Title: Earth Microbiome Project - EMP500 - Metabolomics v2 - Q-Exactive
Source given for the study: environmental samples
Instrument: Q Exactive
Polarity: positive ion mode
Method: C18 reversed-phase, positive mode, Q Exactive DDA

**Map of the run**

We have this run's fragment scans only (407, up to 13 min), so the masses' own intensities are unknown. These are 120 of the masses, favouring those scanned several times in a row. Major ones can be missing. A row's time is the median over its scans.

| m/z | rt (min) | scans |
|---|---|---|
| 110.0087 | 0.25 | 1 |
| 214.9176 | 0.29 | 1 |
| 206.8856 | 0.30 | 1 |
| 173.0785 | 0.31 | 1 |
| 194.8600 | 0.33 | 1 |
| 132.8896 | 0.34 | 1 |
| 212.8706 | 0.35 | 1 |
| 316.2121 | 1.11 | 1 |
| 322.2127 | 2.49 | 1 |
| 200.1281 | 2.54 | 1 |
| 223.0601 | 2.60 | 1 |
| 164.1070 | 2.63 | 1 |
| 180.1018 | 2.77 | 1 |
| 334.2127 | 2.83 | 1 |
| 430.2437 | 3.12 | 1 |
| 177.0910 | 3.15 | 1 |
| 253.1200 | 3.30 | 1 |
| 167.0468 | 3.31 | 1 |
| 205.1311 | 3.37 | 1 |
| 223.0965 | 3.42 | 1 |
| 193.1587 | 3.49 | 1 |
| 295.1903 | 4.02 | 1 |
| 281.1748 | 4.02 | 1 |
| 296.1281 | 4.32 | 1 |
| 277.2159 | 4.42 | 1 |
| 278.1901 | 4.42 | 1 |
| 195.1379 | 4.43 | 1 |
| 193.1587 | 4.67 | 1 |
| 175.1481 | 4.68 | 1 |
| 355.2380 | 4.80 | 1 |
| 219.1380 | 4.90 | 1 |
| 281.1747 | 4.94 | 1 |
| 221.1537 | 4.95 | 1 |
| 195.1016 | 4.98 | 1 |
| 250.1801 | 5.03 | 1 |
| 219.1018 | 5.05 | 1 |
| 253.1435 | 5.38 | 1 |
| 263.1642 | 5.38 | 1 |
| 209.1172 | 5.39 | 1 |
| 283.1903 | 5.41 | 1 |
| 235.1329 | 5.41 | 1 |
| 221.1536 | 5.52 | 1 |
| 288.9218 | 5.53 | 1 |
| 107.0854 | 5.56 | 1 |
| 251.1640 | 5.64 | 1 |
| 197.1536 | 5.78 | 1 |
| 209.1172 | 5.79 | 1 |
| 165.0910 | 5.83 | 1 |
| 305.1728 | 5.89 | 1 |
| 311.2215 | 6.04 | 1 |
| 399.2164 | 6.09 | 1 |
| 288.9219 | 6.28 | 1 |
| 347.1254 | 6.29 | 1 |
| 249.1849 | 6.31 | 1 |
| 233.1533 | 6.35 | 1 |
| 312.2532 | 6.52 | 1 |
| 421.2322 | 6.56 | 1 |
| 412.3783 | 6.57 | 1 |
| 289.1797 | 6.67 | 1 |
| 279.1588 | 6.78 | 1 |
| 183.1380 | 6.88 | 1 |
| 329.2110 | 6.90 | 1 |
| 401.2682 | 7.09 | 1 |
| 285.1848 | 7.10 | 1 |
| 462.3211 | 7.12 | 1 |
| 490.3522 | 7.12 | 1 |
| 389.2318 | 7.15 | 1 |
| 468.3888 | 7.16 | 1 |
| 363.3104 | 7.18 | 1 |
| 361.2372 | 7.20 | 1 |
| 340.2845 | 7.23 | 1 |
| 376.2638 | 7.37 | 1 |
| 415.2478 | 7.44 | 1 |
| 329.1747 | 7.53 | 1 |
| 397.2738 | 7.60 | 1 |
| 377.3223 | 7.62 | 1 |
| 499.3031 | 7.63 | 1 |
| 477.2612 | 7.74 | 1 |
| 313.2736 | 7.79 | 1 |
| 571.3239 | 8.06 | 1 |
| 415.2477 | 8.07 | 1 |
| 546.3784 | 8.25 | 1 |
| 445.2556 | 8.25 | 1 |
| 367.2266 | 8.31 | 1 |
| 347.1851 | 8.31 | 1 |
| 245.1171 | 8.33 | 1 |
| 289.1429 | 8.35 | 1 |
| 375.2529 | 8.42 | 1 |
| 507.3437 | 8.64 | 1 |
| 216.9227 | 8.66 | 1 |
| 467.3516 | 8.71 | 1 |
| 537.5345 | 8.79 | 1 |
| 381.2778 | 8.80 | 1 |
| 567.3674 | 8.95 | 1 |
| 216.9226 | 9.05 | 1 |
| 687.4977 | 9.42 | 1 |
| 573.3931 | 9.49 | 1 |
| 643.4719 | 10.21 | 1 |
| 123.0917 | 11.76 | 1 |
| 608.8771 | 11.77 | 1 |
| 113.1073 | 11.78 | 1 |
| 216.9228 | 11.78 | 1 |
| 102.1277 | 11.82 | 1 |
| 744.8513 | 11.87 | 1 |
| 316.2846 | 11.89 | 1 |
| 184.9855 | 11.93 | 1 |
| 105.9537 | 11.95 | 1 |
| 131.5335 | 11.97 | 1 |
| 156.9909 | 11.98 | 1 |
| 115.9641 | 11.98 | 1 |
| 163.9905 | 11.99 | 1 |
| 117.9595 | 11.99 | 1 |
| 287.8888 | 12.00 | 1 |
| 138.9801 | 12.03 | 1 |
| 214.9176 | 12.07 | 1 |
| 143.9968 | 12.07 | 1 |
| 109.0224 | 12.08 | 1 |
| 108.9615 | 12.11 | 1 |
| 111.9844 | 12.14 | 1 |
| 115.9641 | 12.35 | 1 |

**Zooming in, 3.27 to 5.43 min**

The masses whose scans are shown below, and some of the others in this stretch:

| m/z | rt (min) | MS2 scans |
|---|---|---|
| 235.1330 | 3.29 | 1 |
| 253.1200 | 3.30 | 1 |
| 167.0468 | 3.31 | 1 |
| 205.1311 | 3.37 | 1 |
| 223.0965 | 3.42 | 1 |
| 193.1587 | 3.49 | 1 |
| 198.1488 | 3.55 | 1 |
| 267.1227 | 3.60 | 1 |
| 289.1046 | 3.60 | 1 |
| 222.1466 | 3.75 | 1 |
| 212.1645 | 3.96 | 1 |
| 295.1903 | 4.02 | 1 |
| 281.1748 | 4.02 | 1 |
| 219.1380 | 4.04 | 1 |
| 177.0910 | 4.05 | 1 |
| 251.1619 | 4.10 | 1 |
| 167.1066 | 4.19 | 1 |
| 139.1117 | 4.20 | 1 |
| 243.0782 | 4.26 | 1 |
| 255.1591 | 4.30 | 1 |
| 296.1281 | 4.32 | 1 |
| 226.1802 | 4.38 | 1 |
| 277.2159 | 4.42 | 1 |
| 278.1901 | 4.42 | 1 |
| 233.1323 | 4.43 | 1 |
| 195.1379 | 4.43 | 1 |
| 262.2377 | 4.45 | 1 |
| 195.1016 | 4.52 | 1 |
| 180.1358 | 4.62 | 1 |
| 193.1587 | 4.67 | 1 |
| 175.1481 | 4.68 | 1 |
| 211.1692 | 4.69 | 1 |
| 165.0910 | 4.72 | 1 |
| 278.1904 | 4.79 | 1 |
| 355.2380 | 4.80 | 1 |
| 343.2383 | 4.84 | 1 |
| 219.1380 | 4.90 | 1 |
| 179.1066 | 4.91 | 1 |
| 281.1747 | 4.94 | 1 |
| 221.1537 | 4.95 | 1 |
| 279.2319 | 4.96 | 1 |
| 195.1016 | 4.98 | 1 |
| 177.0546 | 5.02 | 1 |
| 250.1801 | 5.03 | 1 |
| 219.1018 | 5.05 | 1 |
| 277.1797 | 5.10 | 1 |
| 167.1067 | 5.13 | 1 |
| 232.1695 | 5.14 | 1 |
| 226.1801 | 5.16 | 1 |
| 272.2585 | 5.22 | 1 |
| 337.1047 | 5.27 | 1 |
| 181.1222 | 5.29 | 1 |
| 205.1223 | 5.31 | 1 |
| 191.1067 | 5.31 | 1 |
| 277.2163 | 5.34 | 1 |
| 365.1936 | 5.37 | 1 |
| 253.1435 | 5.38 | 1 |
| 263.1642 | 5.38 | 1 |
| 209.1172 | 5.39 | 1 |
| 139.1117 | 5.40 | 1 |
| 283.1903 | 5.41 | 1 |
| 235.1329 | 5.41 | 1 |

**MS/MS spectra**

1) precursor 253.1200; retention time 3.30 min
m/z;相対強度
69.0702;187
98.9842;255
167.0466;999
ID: Tentative composition C10H22O5P+. Confidence 0.71. Class: Organic phosphoric acids and derivatives.
Ranked candidates for C10H21O5P [M+H]+: CC(C)(CO)COP1(=O)OCC(C)(C)CO1 (in silico), p=0.14; CCC(OP1(=O)OCC(C)(C)CO1)C(C)O, p=0.07; other, p=0.79
Peaks: 167.0466 C5H12O4P+ (loss of C5H10O); 98.9842 H4O4P+ (loss of C10H18O); 69.0702 C5H9+ (loss of C5H13O5P)

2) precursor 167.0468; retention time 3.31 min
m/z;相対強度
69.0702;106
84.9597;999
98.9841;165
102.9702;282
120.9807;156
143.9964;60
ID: Composition C10H8NaO+; not identified further. Another ion of the same compound would help confirm this. Much of the strong signal is not assigned to this ion.

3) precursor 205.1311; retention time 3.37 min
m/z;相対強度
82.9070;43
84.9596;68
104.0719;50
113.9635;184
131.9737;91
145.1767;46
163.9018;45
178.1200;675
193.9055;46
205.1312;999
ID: Tentative composition C10H18N2NaO+. Confidence 0.79.
Peaks: 205.1312 C10H18N2NaO+ (precursor); 178.1200 C9H17NNaO+ (loss of HCN)

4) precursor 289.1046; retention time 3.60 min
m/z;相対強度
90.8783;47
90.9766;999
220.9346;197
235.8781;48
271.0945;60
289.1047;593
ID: Tentative composition C14H18NaO5+. Another ion of the same compound would help confirm this. Much of the strong signal is not assigned to this ion.

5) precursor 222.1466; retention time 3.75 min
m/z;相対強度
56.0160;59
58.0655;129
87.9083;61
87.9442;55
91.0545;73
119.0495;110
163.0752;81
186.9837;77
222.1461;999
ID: Composition C11H21NNaO2+; not identified further. Another ion of the same compound would help confirm this.

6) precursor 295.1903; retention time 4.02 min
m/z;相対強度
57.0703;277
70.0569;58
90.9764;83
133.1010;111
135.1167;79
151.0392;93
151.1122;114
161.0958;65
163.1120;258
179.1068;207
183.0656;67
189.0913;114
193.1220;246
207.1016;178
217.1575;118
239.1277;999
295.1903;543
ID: Tentative composition C17H27O4+. Confidence 0.76.
Peaks: 295.1903 C17H27O4+ (precursor); 239.1277 C13H19O4+ (loss of C4H8); 207.1016 C12H15O3+ (loss of C5H12O); 193.1220 C12H17O2+ (loss of C5H10O2); 183.0656 C9H11O4+ (loss of C8H16); 179.1068 C11H15O2+ (loss of C6H12O2); 163.1120 C11H15O+ (loss of C6H12O3); 161.0958 C11H13O+ (loss of C6H14O3); 151.1122 C10H15O+ (loss of C7H12O3); 151.0392 C8H7O3+ (loss of C9H20O); 135.1167 C10H15+ (loss of C7H12O4); 133.1010 C10H13+ (loss of C7H14O4); 57.0703 C4H9+

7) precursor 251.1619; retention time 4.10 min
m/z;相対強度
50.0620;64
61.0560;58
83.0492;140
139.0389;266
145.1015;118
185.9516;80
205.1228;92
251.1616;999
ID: Fragments with one fitting formula: 83.0492 C5H7O+.

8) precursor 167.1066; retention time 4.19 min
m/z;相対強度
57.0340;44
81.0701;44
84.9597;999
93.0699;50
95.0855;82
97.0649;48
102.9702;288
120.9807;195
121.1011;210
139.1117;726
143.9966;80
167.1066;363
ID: Composition C10H15O2+; not identified further. Much of the strong signal is not assigned to this ion.

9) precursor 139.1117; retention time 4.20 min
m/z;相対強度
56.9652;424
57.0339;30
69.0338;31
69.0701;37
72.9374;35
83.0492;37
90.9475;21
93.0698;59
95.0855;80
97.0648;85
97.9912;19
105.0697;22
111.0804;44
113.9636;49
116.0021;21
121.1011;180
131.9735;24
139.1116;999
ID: Composition C9H15O+; not identified further.

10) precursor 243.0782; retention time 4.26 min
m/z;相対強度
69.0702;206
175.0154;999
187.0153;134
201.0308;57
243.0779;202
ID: Likely formula C11H15O4P ([M+H]+, ion C11H16O4P+). Confidence 0.78. Class: Organic phosphoric acids and derivatives.
Ranked candidates for C11H15O4P [M+H]+: CC1(C)COP(=O)(Oc2ccccc2)OC1, p=0.49; CC1(C)CCOP(=O)(Oc2ccccc2)O1, p=0.08; CC1CC(C)OP(=O)(Oc2ccccc2)O1, p=0.03; other, p=0.40
Peaks: 243.0779 C11H16O4P+ (precursor); 201.0308 C8H10O4P+ (loss of C3H6); 187.0153 C7H8O4P+ (loss of C4H8); 175.0154 C6H8O4P+ (loss of C5H8); 69.0702 C5H9+ (loss of C6H7O4P)

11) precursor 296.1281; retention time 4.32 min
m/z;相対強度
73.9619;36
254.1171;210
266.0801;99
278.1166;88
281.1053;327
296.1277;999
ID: Likely formula C18H17NO3 ([M+H]+, ion C18H18NO3+). Confidence 0.95.
Ranked candidates for C18H17NO3 [M+H]+: COc1ccc2[nH]c3cc(O)c(C)cc3c2c1C=CC(C)=O, p=0.13; other, p=0.87
Peaks: 296.1277 C18H18NO3+ (precursor); 281.1053 C17H15NO3+•; 278.1166 C18H16NO2+ (loss of H2O); 266.0801 C16H12NO3+ (loss of C2H6); 254.1171 C16H16NO2+ (loss of C2H2O)

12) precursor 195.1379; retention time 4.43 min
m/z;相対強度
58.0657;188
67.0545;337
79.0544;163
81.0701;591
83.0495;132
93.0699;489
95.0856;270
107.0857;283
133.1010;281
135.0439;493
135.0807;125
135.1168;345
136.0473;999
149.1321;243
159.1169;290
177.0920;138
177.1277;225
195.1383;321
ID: Composition C12H19O2+; not identified further. Confidence 0.97.
Ranked candidates for C12H18O2 [M+H]+: C=C(C)C1CC=C(C)C(OC(C)=O)C1, p=0.04; O=C(O)CC1CC2CC1C1CCCC21, p=0.03; O=C1CC2CC3CCCCC3CC2O1, p=0.03; other, p=0.90
Peaks: 195.1383 C12H19O2+ (precursor); 177.1277 C12H17O+ (loss of H2O); 159.1169 C12H15+ (loss of 2 H2O); 149.1321 C11H17+ (loss of CH2O2); 135.1168 C10H15+ (loss of C2H4O2); 135.0807 C9H11O+ (loss of C3H8O); 133.1010 C10H13+ (loss of C2H6O2); 107.0857 C8H11+ (loss of C4H8O2); 95.0856 C7H11+ (loss of C5H8O2); 93.0699 C7H9+ (loss of C5H10O2); 83.0495 C5H7O+ (loss of C7H12O); 81.0701 C6H9+ (loss of C6H10O2); 79.0544 C6H7+ (loss of C6H12O2); 67.0545 C5H7+ (loss of C7H12O2)

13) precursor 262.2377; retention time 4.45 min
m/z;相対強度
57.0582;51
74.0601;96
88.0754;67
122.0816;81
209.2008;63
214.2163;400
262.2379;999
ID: Tentatively N,N-bis(2-hydroxyethyl)decan-1-amine oxide, CCCCCCCCCC[N+]([O-])(CCO)CCO or a related isomer (C14H31NO3, [M+H]+). Confidence 0.62.
Peaks: 262.2379 C14H32NO3+ (precursor); 214.2163 C13H28NO+ (loss of CH4O2); 122.0816 C4H12NO3+ (loss of C10H20); 88.0754 C4H10NO+ (loss of C10H22O2); 74.0601 C3H8NO+ (loss of C11H24O2)

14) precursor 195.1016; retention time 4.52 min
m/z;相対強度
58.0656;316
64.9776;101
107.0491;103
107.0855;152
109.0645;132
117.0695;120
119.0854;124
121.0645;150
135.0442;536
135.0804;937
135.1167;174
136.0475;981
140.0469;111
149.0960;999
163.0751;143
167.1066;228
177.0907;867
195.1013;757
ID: Likely formula C11H14O3 ([M+H]+, ion C11H15O3+). Confidence 0.83.
Ranked candidates for C11H14O3 [M+H]+: Galiellalactone, CC1C=C2C(=O)OC3CCC(C1)C23O, p=0.18; Dehydrololiolide, (R)-, CC1(C)CC(=O)CC2(C)OC(=O)C=C12, p=0.06; 4a,5-dimethyl-4,5,6,7-tetrahydroisochromene-1,3-dione, CC1CCC=C2C(=O)OC(=O)CC21C, p=0.04; 8-methyl-2-oxatricyclo[6.3.0.01,5]undecane-3,9-dione, CC12CCC3CC(=O)OC31CCC2=O, p=0.03; other, p=0.69
Peaks: 195.1013 C11H15O3+ (precursor); 177.0907 C11H13O2+ (loss of H2O); 167.1066 C10H15O2+ (loss of CO); 163.0751 C10H11O2+ (loss of CH4O); 149.0960 C10H13O+ (loss of CH2O2); 140.0469 C7H8O3+•; 135.0804 C9H11O+ (loss of C2H4O2); 135.0442 C8H7O2+ (loss of C3H8O); 121.0645 C8H9O+ (loss of C3H6O2); 119.0854 C9H11+ (loss of C2H4O3); 117.0695 C9H9+ (loss of C2H6O3); 109.0645 C7H9O+ (loss of C4H6O2); 107.0855 C8H11+ (loss of C3H4O3); 107.0491 C7H7O+ (loss of C4H8O2)

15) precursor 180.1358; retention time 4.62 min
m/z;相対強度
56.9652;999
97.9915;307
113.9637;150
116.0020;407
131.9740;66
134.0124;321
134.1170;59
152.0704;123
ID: No annotation.

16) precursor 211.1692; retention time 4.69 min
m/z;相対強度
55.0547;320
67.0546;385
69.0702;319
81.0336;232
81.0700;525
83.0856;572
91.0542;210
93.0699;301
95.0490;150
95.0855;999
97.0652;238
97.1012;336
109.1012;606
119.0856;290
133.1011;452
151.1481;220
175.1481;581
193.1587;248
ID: Likely the lipid FA 13:1;O (C13H24O3, [M+H-H2O]+). Confidence 0.74.
Peaks: 193.1587 C13H21O+ (loss of H2O); 175.1481 C13H19+ (loss of 2 H2O); 151.1481 C11H19+ (loss of C2H4O2); 133.1011 C10H13+; 109.1012 C8H13+ (loss of C5H10O2); 97.1012 C7H13+ (loss of C6H10O2); 97.0652 C6H9O+ (loss of C7H14O); 95.0855 C7H11+ (loss of C6H12O2); 95.0490 C6H7O+ (loss of C7H16O); 93.0699 C7H9+ (loss of C6H14O2); 91.0542 C7H7+; 83.0856 C6H11+ (loss of C7H12O2); 81.0700 C6H9+ (loss of C7H14O2); 81.0336 C5H5O+ (loss of C8H18O); 69.0702 C5H9+ (loss of C8H14O2); 67.0546 C5H7+ (loss of C8H16O2); 55.0547 C4H7+ (loss of C9H16O2)

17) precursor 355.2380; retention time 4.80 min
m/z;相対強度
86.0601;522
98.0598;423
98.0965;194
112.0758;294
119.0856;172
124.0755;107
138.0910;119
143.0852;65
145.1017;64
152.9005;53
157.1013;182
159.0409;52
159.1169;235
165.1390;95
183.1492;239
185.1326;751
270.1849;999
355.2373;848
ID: Tentative composition C22H31N2O2+. Confidence 0.82.
Peaks: 355.2373 C22H31N2O2+ (precursor); 270.1849 C18H24NO+ (loss of C4H7NO); 185.1326 C14H17+ (loss of C8H14N2O2); 183.1492 C10H19N2O+ (loss of C12H12O); 165.1390 C10H17N2+ (loss of C12H14O2); 159.1169 C12H15+ (loss of C10H16N2O2); 157.1013 C12H13+ (loss of C10H18N2O2); 145.1017 C11H13+; 143.0852 C11H11+; 138.0910 C8H12NO+; 124.0755 C7H10NO+; 119.0856 C9H11+; 112.0758 C6H10NO+; 98.0965 C6H12N+; 98.0598 C5H8NO+; 86.0601 C4H8NO+

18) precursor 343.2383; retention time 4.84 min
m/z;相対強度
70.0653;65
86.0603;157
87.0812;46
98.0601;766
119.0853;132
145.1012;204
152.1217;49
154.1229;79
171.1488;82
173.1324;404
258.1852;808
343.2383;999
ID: Tentative composition C21H31N2O2+. A better scan would help confirm this. Confidence 0.80.
Peaks: 343.2383 C21H31N2O2+ (precursor); 258.1852 C17H24NO+ (loss of C4H7NO); 173.1324 C13H17+ (loss of C8H14N2O2); 171.1488 C9H19N2O+ (loss of C12H12O); 154.1229 C9H16NO+ (loss of C12H15NO); 145.1012 C11H13+ (loss of C10H18N2O2); 119.0853 C9H11+; 98.0601 C5H8NO+; 87.0812 C5H11O+; 86.0603 C4H8NO+; 70.0653 C4H8N+

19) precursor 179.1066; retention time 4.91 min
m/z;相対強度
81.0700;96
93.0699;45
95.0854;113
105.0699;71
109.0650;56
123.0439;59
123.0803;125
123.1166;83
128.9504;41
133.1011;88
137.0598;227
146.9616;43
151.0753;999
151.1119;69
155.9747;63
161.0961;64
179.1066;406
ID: Composition C11H15O2+; not identified further. Confidence 1.00.
Peaks: 179.1066 C11H15O2+ (precursor); 161.0961 C11H13O+ (loss of H2O); 151.1119 C10H15O+ (loss of CO); 151.0753 C9H11O2+ (loss of C2H4); 137.0598 C8H9O2+ (loss of C3H6); 133.1011 C10H13+ (loss of CH2O2); 123.1166 C9H15+ (loss of C2O2); 123.0803 C8H11O+ (loss of C3H4O); 123.0439 C7H7O2+ (loss of C4H8); 109.0650 C7H9O+ (loss of C4H6O); 105.0699 C8H9+ (loss of C3H6O2); 95.0854 C7H11+ (loss of C4H4O2); 93.0699 C7H9+ (loss of C4H6O2); 81.0700 C6H9+ (loss of C5H6O2)

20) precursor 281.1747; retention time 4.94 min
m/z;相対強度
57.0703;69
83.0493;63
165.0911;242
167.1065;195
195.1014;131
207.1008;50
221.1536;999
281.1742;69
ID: Composition C16H25O4+; not identified further. Confidence 1.00.
Peaks: 281.1742 C16H25O4+ (precursor); 221.1536 C14H21O2+ (loss of C2H4O2); 207.1008 C12H15O3+ (loss of C4H10O); 195.1014 C11H15O3+ (loss of C5H10O); 167.1065 C10H15O2+ (loss of C6H10O2); 165.0911 C10H13O2+ (loss of C6H12O2); 83.0493 C5H7O+ (loss of C11H18O3); 57.0703 C4H9+

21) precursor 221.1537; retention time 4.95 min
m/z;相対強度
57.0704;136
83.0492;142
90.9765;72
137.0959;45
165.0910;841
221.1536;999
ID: Composition C14H21O2+; not identified further. Confidence 1.00.
Peaks: 221.1536 C14H21O2+ (precursor); 165.0910 C10H13O2+ (loss of C4H8); 137.0959 C9H13O+ (loss of C5H8O); 83.0492 C5H7O+ (loss of C9H14O); 57.0704 C4H9+ (loss of C10H12O2)

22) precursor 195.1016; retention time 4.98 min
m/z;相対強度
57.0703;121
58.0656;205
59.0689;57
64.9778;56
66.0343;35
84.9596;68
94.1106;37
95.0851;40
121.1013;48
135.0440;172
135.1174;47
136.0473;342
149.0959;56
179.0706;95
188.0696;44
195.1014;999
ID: Likely formula C11H14O3 ([M+H]+, ion C11H15O3+).

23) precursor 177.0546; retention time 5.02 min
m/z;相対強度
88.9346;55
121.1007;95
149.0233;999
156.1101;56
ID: Composition C10H9O3+; not identified further. Confidence 0.96.
Ranked candidates: Monoethyl phthalate, CCOC(=O)c1ccccc1C(=O)O as [M+H-H2O]+, p=0.28; 1a-methyl-7aH-oxireno[2,3-b]chromen-7-one, CC12Oc3ccccc3C(=O)C1O2 as [M+H]+, p=0.08; other, p=0.64
Peaks: 149.0233 C8H5O3+ (loss of C2H4)

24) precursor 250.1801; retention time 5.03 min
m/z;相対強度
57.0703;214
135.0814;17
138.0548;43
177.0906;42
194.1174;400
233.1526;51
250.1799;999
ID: Tentatively 3,5-ditert-butyl-4-hydroxybenzamide, CC(C)(C)c1cc(C(N)=O)cc(C(C)(C)C)c1O (C15H23NO2, [M+H]+). Confidence 0.61. Class: Benzene and substituted derivatives.
Ranked candidates for C15H23NO2 [M+H]+: 3,5-ditert-butyl-4-hydroxybenzamide, CC(C)(C)c1cc(C(N)=O)cc(C(C)(C)C)c1O, p=0.61; 2,3-ditert-butyl-4-hydroxybenzamide, CC(C)(C)c1c(O)ccc(C(N)=O)c1C(C)(C)C, p=0.04; other, p=0.35
Peaks: 250.1799 C15H24NO2+ (precursor); 233.1526 C15H21O2+ (loss of NH3); 194.1174 C11H16NO2+ (loss of C4H8); 177.0906 C11H13O2+ (loss of C4H11N); 138.0548 C7H8NO2+ (loss of C8H16); 135.0814 C9H11O+ (loss of C6H13NO); 57.0703 C4H9+ (loss of C11H15NO2)

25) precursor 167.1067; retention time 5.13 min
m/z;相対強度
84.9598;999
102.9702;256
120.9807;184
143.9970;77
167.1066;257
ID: Tentative composition C10H15O2+. Much of the strong signal is not assigned to this ion.

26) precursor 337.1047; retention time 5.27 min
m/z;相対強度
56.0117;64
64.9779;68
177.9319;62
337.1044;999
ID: Tentative composition C18H18NaO5+. A better scan would help confirm this.

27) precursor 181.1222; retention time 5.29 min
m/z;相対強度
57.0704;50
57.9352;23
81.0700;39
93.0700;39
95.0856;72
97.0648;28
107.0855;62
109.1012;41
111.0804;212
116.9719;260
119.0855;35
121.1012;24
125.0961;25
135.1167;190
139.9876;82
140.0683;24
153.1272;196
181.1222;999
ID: Composition C11H17O2+; not identified further. Confidence 0.97.
Peaks: 181.1222 C11H17O2+ (precursor); 153.1272 C10H17O+ (loss of CO); 135.1167 C10H15+ (loss of CH2O2); 125.0961 C8H13O+ (loss of C3H4O); 121.1012 C9H13+ (loss of C2H4O2); 119.0855 C9H11+ (loss of C2H6O2); 111.0804 C7H11O+ (loss of C4H6O); 109.1012 C8H13+ (loss of C3H4O2); 107.0855 C8H11+ (loss of C3H6O2); 97.0648 C6H9O+ (loss of C5H8O); 95.0856 C7H11+ (loss of C4H6O2); 93.0700 C7H9+ (loss of C4H8O2); 81.0700 C6H9+ (loss of C5H8O2); 57.0704 C4H9+ (loss of C7H8O2)

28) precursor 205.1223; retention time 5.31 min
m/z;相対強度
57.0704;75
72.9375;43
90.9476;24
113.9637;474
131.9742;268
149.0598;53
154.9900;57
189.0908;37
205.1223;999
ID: Reads as inorganic or metal-containing ion. Confidence 0.80.

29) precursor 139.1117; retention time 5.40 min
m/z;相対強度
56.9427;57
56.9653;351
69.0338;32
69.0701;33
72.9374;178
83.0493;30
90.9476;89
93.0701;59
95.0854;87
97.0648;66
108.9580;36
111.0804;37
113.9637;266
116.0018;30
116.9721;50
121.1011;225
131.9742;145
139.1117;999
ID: Composition C9H15O+; not identified further.

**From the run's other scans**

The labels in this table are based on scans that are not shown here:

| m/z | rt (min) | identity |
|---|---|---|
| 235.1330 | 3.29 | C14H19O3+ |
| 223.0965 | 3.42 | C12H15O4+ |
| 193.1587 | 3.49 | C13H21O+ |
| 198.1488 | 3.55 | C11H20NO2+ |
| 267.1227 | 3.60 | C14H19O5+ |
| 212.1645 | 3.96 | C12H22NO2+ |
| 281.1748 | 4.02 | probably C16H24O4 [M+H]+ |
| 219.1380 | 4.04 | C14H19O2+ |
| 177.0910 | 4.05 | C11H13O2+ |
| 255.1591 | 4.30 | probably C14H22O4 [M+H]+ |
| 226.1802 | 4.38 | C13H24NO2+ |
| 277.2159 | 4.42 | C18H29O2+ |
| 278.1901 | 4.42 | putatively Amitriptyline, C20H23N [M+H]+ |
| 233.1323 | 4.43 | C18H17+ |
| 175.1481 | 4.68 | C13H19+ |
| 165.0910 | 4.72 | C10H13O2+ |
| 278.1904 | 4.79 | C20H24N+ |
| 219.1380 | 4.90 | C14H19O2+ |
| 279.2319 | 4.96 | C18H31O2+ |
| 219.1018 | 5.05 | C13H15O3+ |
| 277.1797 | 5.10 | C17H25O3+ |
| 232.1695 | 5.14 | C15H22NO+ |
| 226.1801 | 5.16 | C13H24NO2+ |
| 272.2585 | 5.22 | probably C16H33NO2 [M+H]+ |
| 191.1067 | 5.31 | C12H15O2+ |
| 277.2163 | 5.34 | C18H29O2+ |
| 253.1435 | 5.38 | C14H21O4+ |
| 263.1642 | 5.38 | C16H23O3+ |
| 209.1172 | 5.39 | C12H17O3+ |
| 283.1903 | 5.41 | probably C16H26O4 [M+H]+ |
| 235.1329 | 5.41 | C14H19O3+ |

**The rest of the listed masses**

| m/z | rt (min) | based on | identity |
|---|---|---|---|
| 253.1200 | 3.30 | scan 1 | tentatively C10H22O5P+ |
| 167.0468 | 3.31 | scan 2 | probably C10H8NaO+ (the spectrum may be mixed) |
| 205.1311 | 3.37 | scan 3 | tentatively C10H18N2NaO+ |
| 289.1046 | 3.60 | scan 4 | tentatively C14H18NaO5+ (the spectrum may be mixed) |
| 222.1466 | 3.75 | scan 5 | probably C11H21NNaO2+ |
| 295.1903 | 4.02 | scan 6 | tentatively C17H27O4+ |
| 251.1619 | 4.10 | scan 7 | unknown |
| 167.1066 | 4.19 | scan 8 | probably C10H15O2+ (the spectrum may be mixed) |
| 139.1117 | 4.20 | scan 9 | probably C9H15O+ |
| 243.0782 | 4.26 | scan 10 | probably C11H15O4P [M+H]+ |
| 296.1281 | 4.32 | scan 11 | probably C18H17NO3 [M+H]+ |
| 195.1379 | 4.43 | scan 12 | C12H19O2+ |
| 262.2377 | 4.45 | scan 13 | tentatively N,N-bis(2-hydroxyethyl)decan-1-amine oxide or an isomer, C14H31NO3 [M+H]+, usually a lab contaminant |
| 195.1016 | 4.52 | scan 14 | probably C11H14O3 [M+H]+ |
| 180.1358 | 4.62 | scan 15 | unknown |
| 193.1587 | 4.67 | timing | probably [M+H-2H2O]+ of the molecule that gives 211.1692 (likely FA 13:1;O) |
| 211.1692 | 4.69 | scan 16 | likely FA 13:1;O, C13H24O3 [M+H-H2O]+ |
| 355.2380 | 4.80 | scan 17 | tentatively C22H31N2O2+ |
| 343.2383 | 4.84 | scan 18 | tentatively C21H31N2O2+ |
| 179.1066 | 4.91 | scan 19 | C11H15O2+ |
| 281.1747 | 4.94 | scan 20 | C16H25O4+ |
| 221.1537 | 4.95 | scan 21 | C14H21O2+ |
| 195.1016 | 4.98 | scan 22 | probably C11H14O3 [M+H]+ |
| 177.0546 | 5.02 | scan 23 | C10H9O3+ |
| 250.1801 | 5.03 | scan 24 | tentatively 3,5-ditert-butyl-4-hydroxybenzamide, C15H23NO2 [M+H]+, usually a lab contaminant |
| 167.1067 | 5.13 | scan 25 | tentatively C10H15O2+ (the spectrum may be mixed) |
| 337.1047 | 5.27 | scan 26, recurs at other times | tentatively C18H18NaO5+ (perhaps background, or a peak's tail) |
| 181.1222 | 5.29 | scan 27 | C11H17O2+ |
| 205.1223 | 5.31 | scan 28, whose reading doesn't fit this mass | unknown |
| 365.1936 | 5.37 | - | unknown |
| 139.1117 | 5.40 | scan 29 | probably C9H15O+ |

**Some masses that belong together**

- At 4.69 min, 2 masses probably come from one molecule, likely FA 13:1;O (C13H24O3): 211.1692 [M+H-H2O]+ and 193.1587 [M+H-2H2O]+.